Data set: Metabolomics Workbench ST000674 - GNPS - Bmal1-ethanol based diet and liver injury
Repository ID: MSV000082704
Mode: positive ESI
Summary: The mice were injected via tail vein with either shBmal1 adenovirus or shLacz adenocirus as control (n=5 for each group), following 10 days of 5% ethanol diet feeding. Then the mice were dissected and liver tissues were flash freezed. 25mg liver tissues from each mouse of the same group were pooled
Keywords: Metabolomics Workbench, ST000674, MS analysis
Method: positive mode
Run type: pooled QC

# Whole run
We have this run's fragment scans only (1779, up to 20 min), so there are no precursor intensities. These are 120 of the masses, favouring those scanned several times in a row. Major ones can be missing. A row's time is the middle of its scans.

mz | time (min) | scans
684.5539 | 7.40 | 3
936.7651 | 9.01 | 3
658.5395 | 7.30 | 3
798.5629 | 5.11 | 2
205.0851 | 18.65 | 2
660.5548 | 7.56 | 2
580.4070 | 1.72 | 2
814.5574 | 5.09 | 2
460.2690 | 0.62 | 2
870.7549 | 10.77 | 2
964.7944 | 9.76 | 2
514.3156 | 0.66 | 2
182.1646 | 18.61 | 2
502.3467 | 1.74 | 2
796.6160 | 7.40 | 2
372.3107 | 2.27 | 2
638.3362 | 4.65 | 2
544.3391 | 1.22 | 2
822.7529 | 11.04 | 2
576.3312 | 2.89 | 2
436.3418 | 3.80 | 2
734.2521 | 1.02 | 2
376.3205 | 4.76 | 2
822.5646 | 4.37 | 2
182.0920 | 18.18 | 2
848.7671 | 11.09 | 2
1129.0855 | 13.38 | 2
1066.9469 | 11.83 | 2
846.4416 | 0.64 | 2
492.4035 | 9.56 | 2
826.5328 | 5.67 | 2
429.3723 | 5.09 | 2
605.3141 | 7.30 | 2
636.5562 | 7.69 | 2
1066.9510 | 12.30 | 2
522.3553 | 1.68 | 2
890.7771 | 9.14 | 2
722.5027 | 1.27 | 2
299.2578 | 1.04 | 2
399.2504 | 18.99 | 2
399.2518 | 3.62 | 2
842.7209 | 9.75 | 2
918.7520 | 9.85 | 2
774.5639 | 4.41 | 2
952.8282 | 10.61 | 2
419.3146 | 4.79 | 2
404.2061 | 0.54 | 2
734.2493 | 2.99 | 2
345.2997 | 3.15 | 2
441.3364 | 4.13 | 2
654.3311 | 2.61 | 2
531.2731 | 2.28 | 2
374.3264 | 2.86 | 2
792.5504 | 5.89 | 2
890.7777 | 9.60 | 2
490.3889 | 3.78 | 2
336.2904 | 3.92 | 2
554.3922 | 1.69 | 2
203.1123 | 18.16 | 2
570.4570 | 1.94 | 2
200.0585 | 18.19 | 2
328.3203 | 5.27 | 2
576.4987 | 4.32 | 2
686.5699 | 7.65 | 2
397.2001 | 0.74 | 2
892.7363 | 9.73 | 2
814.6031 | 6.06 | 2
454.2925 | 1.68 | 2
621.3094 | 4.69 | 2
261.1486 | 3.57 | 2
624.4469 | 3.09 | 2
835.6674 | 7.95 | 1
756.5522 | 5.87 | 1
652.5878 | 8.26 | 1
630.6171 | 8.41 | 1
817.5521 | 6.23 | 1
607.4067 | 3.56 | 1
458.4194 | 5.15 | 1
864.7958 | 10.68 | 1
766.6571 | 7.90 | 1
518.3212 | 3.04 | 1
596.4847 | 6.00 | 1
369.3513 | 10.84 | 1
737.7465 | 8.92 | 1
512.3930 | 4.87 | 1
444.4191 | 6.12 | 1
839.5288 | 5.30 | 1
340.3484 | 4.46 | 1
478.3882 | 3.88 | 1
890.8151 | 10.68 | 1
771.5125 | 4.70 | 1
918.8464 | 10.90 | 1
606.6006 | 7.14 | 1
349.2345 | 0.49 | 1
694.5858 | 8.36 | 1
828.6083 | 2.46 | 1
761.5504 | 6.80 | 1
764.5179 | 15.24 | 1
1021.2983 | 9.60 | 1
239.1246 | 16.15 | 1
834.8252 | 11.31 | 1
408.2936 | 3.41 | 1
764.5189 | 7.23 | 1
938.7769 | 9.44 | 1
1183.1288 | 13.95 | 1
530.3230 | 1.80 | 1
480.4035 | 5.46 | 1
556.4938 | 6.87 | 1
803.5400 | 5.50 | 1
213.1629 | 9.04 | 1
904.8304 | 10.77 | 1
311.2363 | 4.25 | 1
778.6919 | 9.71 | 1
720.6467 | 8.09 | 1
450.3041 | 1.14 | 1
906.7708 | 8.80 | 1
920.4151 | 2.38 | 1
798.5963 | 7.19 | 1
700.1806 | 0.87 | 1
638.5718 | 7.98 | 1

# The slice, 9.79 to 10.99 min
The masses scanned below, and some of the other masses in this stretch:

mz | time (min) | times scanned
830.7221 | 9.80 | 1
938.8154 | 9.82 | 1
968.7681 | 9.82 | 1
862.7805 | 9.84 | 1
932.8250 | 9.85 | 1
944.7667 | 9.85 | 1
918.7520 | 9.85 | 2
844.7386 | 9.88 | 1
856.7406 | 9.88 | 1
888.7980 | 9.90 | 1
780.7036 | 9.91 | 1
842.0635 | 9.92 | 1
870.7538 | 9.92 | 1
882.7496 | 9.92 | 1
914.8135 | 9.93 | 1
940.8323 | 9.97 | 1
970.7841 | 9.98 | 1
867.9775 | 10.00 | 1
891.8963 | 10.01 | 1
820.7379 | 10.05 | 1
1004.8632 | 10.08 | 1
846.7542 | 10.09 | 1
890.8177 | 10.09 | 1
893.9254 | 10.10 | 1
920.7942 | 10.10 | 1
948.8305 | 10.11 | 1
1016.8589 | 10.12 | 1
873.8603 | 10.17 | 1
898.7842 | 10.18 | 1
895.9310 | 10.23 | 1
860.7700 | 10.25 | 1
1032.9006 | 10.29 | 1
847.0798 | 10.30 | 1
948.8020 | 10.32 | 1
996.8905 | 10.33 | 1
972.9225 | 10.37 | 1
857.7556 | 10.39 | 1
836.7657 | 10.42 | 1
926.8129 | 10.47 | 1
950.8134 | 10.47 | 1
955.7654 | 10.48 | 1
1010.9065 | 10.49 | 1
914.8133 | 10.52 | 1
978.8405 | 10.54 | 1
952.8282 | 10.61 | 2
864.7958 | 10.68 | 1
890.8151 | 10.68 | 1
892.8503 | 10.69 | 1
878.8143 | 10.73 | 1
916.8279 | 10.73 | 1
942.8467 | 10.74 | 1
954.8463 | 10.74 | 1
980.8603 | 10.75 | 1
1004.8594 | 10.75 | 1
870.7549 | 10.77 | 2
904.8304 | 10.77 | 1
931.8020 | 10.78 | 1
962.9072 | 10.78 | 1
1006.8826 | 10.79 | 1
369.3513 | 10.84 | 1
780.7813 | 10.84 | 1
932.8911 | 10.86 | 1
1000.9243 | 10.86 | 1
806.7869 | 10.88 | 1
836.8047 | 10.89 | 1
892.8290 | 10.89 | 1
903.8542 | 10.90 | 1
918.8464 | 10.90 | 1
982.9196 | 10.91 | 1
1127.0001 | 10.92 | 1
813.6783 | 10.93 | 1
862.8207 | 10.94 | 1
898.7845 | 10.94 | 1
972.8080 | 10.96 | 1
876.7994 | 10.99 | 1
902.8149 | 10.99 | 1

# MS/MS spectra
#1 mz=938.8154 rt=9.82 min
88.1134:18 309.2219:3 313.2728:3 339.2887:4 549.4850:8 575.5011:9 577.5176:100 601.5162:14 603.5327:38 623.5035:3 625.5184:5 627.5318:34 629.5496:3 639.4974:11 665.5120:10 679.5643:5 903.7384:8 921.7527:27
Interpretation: Ion formula probably C60H108NO6+. This spectrum alone may not be enough to confirm it. Confidence 0.51.
Peaks:
679.5643 C45H75O4+
639.4974 C41H67O5+
627.5318 C41H71O4+
625.5184 C41H69O4+
603.5327 C39H71O4+
577.5176 C37H69O4+
575.5011 C37H67O4+

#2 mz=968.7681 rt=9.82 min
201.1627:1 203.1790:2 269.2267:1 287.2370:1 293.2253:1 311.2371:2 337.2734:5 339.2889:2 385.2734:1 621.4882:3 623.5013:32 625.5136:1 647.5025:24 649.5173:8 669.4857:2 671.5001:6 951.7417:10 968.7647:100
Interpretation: Lipid: TG 60:12 (C63H98O6, [M+NH4]+).
Peaks:
968.7647 C63H102NO6+ (precursor)
951.7417 C63H99O6+
669.4857 C45H65O4+
649.5173 C43H69O4+
647.5025 C43H67O4+
623.5013 C41H67O4+
621.4882 C41H65O4+
339.2889 C21H39O3+
337.2734 C21H37O3+
311.2371 C22H31O+
269.2267 C20H29+
203.1790 C15H23+

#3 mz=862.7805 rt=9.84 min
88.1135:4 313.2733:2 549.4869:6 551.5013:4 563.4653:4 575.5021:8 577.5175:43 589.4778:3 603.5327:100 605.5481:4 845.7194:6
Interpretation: [M+NH4]+ of TG 51:2, C54H100O6 (rule-based lipid annotation).
Peaks:
603.5327 C39H71O4+
577.5175 C37H69O4+
575.5021 C37H67O4+
549.4869 C35H65O4+

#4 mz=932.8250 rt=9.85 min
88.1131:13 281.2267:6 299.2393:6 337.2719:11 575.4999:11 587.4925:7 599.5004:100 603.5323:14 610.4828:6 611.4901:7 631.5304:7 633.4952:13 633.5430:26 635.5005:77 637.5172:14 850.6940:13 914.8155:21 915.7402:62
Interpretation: Ion formula probably C58H110NO7+. This ion alone may not settle the call.

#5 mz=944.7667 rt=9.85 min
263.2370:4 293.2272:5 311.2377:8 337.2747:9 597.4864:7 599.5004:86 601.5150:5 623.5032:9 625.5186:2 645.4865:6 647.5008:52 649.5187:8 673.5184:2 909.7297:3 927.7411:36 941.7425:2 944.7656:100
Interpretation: triacylglycerol; TG 58:10; C61H98O6; [M+NH4]+.
Peaks:
944.7656 C61H102NO6+ (precursor)
927.7411 C61H99O6+
649.5187 C43H69O4+
647.5008 C43H67O4+
645.4865 C43H65O4+
623.5032 C41H67O4+
597.4864 C39H65O4+
337.2747 C21H37O3+
311.2377 C22H31O+
293.2272 C22H29+
263.2370 C18H31O+

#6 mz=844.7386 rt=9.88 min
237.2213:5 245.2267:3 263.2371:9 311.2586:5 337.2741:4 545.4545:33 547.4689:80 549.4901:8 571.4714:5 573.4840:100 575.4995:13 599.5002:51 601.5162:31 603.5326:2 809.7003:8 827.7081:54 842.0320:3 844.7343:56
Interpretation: Level 3: TG 50:4 | C53H94O6 | [M+NH4]+.
Peaks:
844.7343 C53H98NO6+ (precursor)
809.7003 C53H93O5+
571.4714 C37H63O4+
549.4901 C35H65O4+
545.4545 C35H61O4+
311.2586 C19H35O3+
263.2371 C18H31O+
237.2213 C16H29O+

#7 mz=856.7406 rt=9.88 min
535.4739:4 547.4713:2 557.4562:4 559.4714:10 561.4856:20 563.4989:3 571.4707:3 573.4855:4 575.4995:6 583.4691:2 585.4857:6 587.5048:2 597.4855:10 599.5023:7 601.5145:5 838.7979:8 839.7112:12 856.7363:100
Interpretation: [M+NH4]+ of TG 51:5, C54H94O6 (rule-based lipid annotation). Only the total of carbons and double bonds is known.
Peaks:
856.7363 C54H98NO6+ (precursor)
839.7112 C54H95O6+
599.5023 C39H67O4+
597.4855 C39H65O4+
587.5048 C38H67O4+
585.4857 C38H65O4+
573.4855 C37H65O4+
571.4707 C37H63O4+
561.4856 C36H65O4+
559.4714 C36H63O4+
557.4562 C36H61O4+
547.4713 C35H63O4+
535.4739 C34H63O4+

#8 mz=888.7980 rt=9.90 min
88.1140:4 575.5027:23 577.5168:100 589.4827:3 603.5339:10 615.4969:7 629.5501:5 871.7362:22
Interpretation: triacylglycerol; TG 53:3; C56H102O6; [M+NH4]+.
Peaks:
629.5501 C41H73O4+
603.5339 C39H71O4+
577.5168 C37H69O4+
575.5027 C37H67O4+

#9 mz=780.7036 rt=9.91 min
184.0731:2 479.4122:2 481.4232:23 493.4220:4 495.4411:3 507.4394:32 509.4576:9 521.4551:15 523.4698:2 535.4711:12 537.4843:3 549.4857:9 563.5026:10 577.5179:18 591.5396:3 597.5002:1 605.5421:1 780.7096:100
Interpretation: [M+NH4]+ of TG 45:1, C48H90O6 (rule-based lipid annotation).
Peaks:
780.7096 C48H94NO6+ (precursor)
591.5396 C38H71O4+
577.5179 C37H69O4+
563.5026 C36H67O4+
549.4857 C35H65O4+
535.4711 C34H63O4+
523.4698 C33H63O4+
521.4551 C33H61O4+
509.4576 C32H61O4+
507.4394 C32H59O4+
495.4411 C31H59O4+
481.4232 C30H57O4+
479.4122 C30H55O4+

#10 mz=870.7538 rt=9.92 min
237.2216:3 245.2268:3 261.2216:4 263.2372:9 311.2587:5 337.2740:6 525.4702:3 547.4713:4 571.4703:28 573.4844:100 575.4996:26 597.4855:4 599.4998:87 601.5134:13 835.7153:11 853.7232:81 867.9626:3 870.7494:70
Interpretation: The ion is best explained as C55H100NO6+.
Peaks:
870.7494 C55H100NO6+ (precursor)
835.7153 C55H95O5+
571.4703 C37H63O4+
547.4713 C35H63O4+
337.2740 C21H37O3+
311.2587 C19H35O3+
263.2372 C18H31O+

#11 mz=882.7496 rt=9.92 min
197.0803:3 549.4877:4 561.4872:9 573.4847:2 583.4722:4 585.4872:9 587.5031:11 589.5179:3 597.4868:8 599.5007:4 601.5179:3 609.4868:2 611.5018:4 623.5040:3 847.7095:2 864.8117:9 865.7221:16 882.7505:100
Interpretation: Composition C56H100NO6+; not identified further. Confidence 0.99. Class: Glycerolipids.
Peaks:
882.7505 C56H100NO6+ (precursor)
623.5040 C41H67O4+
611.5018 C40H67O4+
609.4868 C40H65O4+
601.5179 C39H69O4+
599.5007 C39H67O4+
597.4868 C39H65O4+
589.5179 C38H69O4+
587.5031 C38H67O4+
585.4872 C38H65O4+
583.4722 C38H63O4+
561.4872 C36H65O4+
549.4877 C35H65O4+
197.0803 C10H13O4+

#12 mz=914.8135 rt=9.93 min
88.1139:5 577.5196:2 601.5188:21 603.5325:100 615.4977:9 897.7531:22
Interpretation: Ion C58H108NO6+, likely [M+NH4]+ of C58H104O6; structure open. Confidence 0.99. Class: Glycerolipids.
Peaks:
615.4977 C39H67O5+
603.5325 C39H71O4+
601.5188 C39H69O4+

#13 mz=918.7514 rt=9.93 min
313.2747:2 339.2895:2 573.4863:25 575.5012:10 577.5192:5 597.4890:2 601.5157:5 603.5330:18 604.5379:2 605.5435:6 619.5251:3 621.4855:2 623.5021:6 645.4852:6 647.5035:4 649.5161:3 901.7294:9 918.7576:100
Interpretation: Lipid: TG 56:9 (C59H96O6, [M+NH4]+).
Peaks:
918.7576 C59H100NO6+ (precursor)
901.7294 C59H97O6+
649.5161 C43H69O4+
647.5035 C43H67O4+
645.4852 C43H65O4+
623.5021 C41H67O4+
621.4855 C41H65O4+
603.5330 C39H71O4+
597.4890 C39H65O4+
577.5192 C37H69O4+
575.5012 C37H67O4+
573.4863 C37H65O4+
339.2895 C21H39O3+
313.2747 C19H37O3+

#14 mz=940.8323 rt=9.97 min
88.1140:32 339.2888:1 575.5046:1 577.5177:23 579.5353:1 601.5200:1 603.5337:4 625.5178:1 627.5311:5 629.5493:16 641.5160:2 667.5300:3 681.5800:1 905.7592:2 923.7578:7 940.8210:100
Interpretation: Ion formula probably C60H110NO6+.

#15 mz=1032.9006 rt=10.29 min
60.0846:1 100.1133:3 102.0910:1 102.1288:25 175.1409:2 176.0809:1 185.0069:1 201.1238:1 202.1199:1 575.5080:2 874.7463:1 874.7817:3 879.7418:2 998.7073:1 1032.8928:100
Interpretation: Fragments with one fitting formula: 102.1288 C6H16N+, 100.1133 C6H14N+. No formula scored well. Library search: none.

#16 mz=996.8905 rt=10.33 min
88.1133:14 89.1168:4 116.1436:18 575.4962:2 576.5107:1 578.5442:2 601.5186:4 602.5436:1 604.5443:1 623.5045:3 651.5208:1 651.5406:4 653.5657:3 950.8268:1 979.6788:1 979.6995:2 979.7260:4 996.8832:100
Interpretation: Fragments with one fitting formula: 116.1436 C7H18N+, 88.1133 C5H14N+. No formula scored well. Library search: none.

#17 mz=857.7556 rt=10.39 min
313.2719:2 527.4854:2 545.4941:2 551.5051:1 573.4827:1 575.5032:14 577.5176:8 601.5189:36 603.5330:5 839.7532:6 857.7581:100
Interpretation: Ion formula probably C55H101O6+.
Peaks:
857.7581 C55H101O6+ (precursor)
839.7532 C55H99O5+
603.5330 C39H71O4+
601.5189 C39H69O4+
577.5176 C37H69O4+
575.5032 C37H67O4+
545.4941 C36H65O3+
527.4854 C36H63O2+

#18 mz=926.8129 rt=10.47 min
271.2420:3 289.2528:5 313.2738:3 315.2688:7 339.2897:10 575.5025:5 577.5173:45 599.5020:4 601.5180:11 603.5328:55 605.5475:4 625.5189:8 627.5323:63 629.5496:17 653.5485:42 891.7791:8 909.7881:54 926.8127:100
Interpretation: Lipid: TG 56:5 (C59H104O6, [M+NH4]+).
Peaks:
926.8127 C59H108NO6+ (precursor)
909.7881 C59H105O6+
891.7791 C59H103O5+
653.5485 C43H73O4+
629.5496 C41H73O4+
627.5323 C41H71O4+
625.5189 C41H69O4+
605.5475 C39H73O4+
603.5328 C39H71O4+
601.5180 C39H69O4+
599.5020 C39H67O4+
577.5173 C37H69O4+
575.5025 C37H67O4+
339.2897 C21H39O3+
315.2688 C22H35O+
313.2738 C19H37O3+
289.2528 C20H33O+
271.2420 C20H31+

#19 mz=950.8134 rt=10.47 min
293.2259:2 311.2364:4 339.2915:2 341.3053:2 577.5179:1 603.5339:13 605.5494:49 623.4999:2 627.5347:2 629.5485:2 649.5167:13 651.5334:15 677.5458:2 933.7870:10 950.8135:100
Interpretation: Level 3: TG 58:7 | C61H104O6 | [M+NH4]+. Only the total of carbons and double bonds is known.
Peaks:
950.8135 C61H108NO6+ (precursor)
933.7870 C61H105O6+
651.5334 C43H71O4+
649.5167 C43H69O4+
605.5494 C39H73O4+
603.5339 C39H71O4+
311.2364 C22H31O+

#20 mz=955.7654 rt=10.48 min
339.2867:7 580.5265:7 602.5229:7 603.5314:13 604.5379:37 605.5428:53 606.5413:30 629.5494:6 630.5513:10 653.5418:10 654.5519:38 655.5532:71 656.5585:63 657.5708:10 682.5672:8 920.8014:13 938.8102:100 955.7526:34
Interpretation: Appears at about the same time as scan 19, and the two masses fit one molecule, C61H104O6, as [M+NH4]+ there and [M+Na]+ here. That would make the ion C61H104NaO6+.

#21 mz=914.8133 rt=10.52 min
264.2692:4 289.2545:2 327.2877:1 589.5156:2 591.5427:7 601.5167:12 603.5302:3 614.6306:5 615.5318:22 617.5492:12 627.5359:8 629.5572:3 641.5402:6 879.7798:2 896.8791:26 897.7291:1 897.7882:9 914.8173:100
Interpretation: Composition C58H108NO6+; not identified further. Confidence 0.99. Class: Glycerolipids.
Peaks:
914.8173 C58H108NO6+ (precursor)
897.7882 C58H105O6+
879.7798 C58H103O5+
641.5402 C41H71NO4+•
627.5359 C41H71O4+
617.5492 C40H73O4+
615.5318 C40H71O4+
601.5167 C39H69O4+
289.2545 C20H33O+
264.2692 C18H34N+

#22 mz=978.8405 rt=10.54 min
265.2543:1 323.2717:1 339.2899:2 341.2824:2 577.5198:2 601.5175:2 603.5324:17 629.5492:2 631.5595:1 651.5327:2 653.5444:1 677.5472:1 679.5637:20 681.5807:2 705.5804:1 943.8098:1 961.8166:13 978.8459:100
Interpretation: Ion C63H112NO6+, likely [M+NH4]+ of C63H108O6; structure open. Confidence 0.98. Class: Glycerolipids.
Peaks:
978.8459 C63H112NO6+ (precursor)
943.8098 C63H107O5+
705.5804 C47H77O4+
681.5807 C45H77O4+
679.5637 C45H75O4+
651.5327 C43H71O4+
629.5492 C41H73O4+
603.5324 C39H71O4+
601.5175 C39H69O4+
577.5198 C37H69O4+
341.2824 C24H37O+
339.2899 C21H39O3+

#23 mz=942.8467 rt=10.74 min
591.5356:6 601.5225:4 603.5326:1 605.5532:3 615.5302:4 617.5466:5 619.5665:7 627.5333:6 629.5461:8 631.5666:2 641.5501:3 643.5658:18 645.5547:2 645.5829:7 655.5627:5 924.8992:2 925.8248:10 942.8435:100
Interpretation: Lipid: TG 57:4 (C60H108O6, [M+NH4]+).
Peaks:
942.8435 C60H112NO6+ (precursor)
925.8248 C60H109O6+
645.5829 C42H77O4+
643.5658 C42H75O4+
641.5501 C42H73O4+
631.5666 C41H75O4+
627.5333 C41H71O4+
619.5665 C40H75O4+
605.5532 C39H73O4+
603.5326 C39H71O4+
601.5225 C39H69O4+
591.5356 C38H71O4+

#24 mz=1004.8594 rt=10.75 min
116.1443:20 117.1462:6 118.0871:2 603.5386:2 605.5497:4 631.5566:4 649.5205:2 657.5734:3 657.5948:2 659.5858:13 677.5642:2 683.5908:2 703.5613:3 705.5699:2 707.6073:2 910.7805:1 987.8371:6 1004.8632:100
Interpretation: Losses from the precursor: NH3 to 987.8371. Fragments with one fitting formula: 118.0871 C5H12NO2+, 116.1443 C7H18N+. No formula scored well. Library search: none.

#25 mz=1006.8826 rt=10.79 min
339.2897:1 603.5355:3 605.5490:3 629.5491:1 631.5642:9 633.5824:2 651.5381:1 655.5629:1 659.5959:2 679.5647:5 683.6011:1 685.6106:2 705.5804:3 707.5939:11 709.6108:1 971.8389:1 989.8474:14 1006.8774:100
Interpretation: Composition C65H116NO6+; not identified further. Confidence 0.93. Class: Glycerolipids.
Peaks:
1006.8774 C65H116NO6+ (precursor)
971.8389 C65H111O5+
709.6108 C47H81O4+
705.5804 C47H77O4+
685.6106 C45H81O4+
683.6011 C45H79O4+
679.5647 C45H75O4+
659.5959 C43H79O4+
651.5381 C43H71O4+
633.5824 C41H77O4+
631.5642 C41H75O4+
629.5491 C41H73O4+
605.5490 C39H73O4+
603.5355 C39H71O4+
339.2897 C21H39O3+

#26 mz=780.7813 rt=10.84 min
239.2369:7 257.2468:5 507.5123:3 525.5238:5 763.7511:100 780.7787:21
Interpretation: Ion C50H102NO4+, likely [M+NH4]+ of C50H98O4; structure open. Confidence 0.92. Class: Fatty Acyls.
Structure candidates for C50H98O4 [M+NH4]+, most likely first:
18-hexadecanoyloxyoctadecyl hexadecanoate, CCCCCCCCCCCCCCCC(=O)OCCCCCCCCCCCCCCCCCCOC(=O)CCCCCCCCCCCCCCC: 19%
CCCCCCCCCCCCCCCC(=O)OCCCCCCCCCCCCCCCCCCCCCCCCCCCCCCCCCC(=O)O (in silico): 5%
CCCCCCCCCCCCCCCCOC(=O)CCCCCCCCCCC(CCCCCC)OC(=O)CCCCCCCCCCCCCCC (in silico): 3%
not listed: 73%
Peaks:
780.7787 C50H102NO4+ (precursor)
763.7511 C50H99O4+
525.5238 C34H69O3+
257.2468 C16H33O2+
239.2369 C16H31O+

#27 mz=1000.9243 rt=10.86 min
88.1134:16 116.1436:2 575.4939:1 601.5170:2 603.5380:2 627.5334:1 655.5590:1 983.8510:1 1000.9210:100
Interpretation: Fragments with one fitting formula: 116.1436 C7H18N+, 88.1134 C5H14N+. No formula scored well. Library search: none.

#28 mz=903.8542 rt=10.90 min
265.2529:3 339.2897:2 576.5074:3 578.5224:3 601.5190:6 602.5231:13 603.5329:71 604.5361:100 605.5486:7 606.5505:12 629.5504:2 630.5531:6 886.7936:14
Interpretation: Ion formula probably C57H111N2O5+. This ion alone may not settle the call.

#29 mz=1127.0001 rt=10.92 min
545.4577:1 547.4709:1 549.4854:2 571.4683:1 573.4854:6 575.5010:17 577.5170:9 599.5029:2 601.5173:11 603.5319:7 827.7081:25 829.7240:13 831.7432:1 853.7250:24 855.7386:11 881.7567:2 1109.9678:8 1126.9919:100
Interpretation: Ion formula probably C71H132NO8+.

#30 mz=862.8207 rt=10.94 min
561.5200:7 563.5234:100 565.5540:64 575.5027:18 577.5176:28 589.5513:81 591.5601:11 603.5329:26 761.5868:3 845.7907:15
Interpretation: Composition C55H108NO5+; not identified further.

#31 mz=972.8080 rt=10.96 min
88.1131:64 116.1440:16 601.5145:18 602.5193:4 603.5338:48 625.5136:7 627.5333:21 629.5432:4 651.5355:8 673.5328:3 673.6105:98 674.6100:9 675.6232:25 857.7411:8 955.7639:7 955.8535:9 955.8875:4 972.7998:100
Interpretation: Fragments with one fitting formula: 116.1440 C7H18N+, 88.1131 C5H14N+. No formula scored well. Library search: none.

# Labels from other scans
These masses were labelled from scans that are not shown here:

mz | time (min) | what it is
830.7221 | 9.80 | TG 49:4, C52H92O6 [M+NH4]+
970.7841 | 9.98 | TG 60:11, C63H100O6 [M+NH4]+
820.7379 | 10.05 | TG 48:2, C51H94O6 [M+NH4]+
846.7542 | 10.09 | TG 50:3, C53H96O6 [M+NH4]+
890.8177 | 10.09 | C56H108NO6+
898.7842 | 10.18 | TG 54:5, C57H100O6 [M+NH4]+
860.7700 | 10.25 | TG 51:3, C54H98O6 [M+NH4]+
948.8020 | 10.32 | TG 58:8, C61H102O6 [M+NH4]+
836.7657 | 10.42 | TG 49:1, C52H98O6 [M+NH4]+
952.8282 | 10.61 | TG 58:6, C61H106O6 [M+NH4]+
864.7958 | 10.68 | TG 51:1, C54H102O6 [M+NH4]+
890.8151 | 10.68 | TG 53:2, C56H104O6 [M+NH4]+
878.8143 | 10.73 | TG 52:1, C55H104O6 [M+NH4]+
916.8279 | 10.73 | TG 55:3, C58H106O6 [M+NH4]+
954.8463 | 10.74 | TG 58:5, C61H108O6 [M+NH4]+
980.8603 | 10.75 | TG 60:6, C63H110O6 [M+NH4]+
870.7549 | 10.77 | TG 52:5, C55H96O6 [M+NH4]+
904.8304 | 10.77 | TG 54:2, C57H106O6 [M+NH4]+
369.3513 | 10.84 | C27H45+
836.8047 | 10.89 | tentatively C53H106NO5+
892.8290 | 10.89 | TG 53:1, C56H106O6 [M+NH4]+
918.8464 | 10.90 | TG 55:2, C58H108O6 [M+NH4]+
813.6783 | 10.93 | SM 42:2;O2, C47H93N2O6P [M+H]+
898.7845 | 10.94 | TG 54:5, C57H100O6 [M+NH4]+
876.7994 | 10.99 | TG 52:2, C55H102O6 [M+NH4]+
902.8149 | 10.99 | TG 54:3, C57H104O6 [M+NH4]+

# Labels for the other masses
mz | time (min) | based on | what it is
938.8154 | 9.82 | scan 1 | tentatively C60H108NO6+
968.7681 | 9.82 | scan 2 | TG 60:12, C63H98O6 [M+NH4]+
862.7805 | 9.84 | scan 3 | TG 51:2, C54H100O6 [M+NH4]+
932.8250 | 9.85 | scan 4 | tentatively C58H110NO7+
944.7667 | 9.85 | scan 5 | TG 58:10, C61H98O6 [M+NH4]+
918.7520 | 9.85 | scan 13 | TG 56:9, C59H96O6 [M+NH4]+
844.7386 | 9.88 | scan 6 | TG 50:4, C53H94O6 [M+NH4]+
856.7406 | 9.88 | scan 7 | TG 51:5, C54H94O6 [M+NH4]+
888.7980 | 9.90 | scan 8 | TG 53:3, C56H102O6 [M+NH4]+
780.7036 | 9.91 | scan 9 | TG 45:1, C48H90O6 [M+NH4]+
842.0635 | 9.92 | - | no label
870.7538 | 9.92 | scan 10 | C55H100NO6+
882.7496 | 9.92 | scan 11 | C56H100NO6+
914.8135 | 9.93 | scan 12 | probably C58H104O6 [M+NH4]+
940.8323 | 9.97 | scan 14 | tentatively C60H110NO6+
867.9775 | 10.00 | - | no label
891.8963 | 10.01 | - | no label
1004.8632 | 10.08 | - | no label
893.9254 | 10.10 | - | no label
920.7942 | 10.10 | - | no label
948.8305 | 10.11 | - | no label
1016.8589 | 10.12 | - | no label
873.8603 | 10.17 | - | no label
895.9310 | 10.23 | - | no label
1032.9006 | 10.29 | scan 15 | no label
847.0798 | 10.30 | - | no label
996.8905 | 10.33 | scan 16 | no label
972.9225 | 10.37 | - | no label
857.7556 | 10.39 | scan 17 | tentatively C55H101O6+
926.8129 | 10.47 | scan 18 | TG 56:5, C59H104O6 [M+NH4]+
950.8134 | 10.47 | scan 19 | TG 58:7, C61H104O6 [M+NH4]+
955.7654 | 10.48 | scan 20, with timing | probably [M+Na]+ of the molecule that gives 950.8134 (TG 58:7)
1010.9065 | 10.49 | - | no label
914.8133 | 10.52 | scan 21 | C58H108NO6+
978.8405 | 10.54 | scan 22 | probably C63H108O6 [M+NH4]+
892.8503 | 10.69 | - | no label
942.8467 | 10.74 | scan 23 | TG 57:4, C60H108O6 [M+NH4]+
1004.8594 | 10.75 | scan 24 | no label
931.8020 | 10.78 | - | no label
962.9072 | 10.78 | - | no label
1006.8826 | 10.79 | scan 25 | C65H116NO6+
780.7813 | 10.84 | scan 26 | probably C50H98O4 [M+NH4]+
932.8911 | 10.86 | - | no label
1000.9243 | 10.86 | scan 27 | no label
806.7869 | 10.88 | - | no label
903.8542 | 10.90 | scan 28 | tentatively C57H111N2O5+
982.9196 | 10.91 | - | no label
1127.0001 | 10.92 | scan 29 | tentatively C71H132NO8+
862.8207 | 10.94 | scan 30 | probably C55H108NO5+
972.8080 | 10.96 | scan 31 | no label

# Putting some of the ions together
- At 10.47 min, 2 masses probably come from one molecule, TG 58:7 (C61H104O6): 950.8134 [M+NH4]+ and 955.7654 [M+Na]+.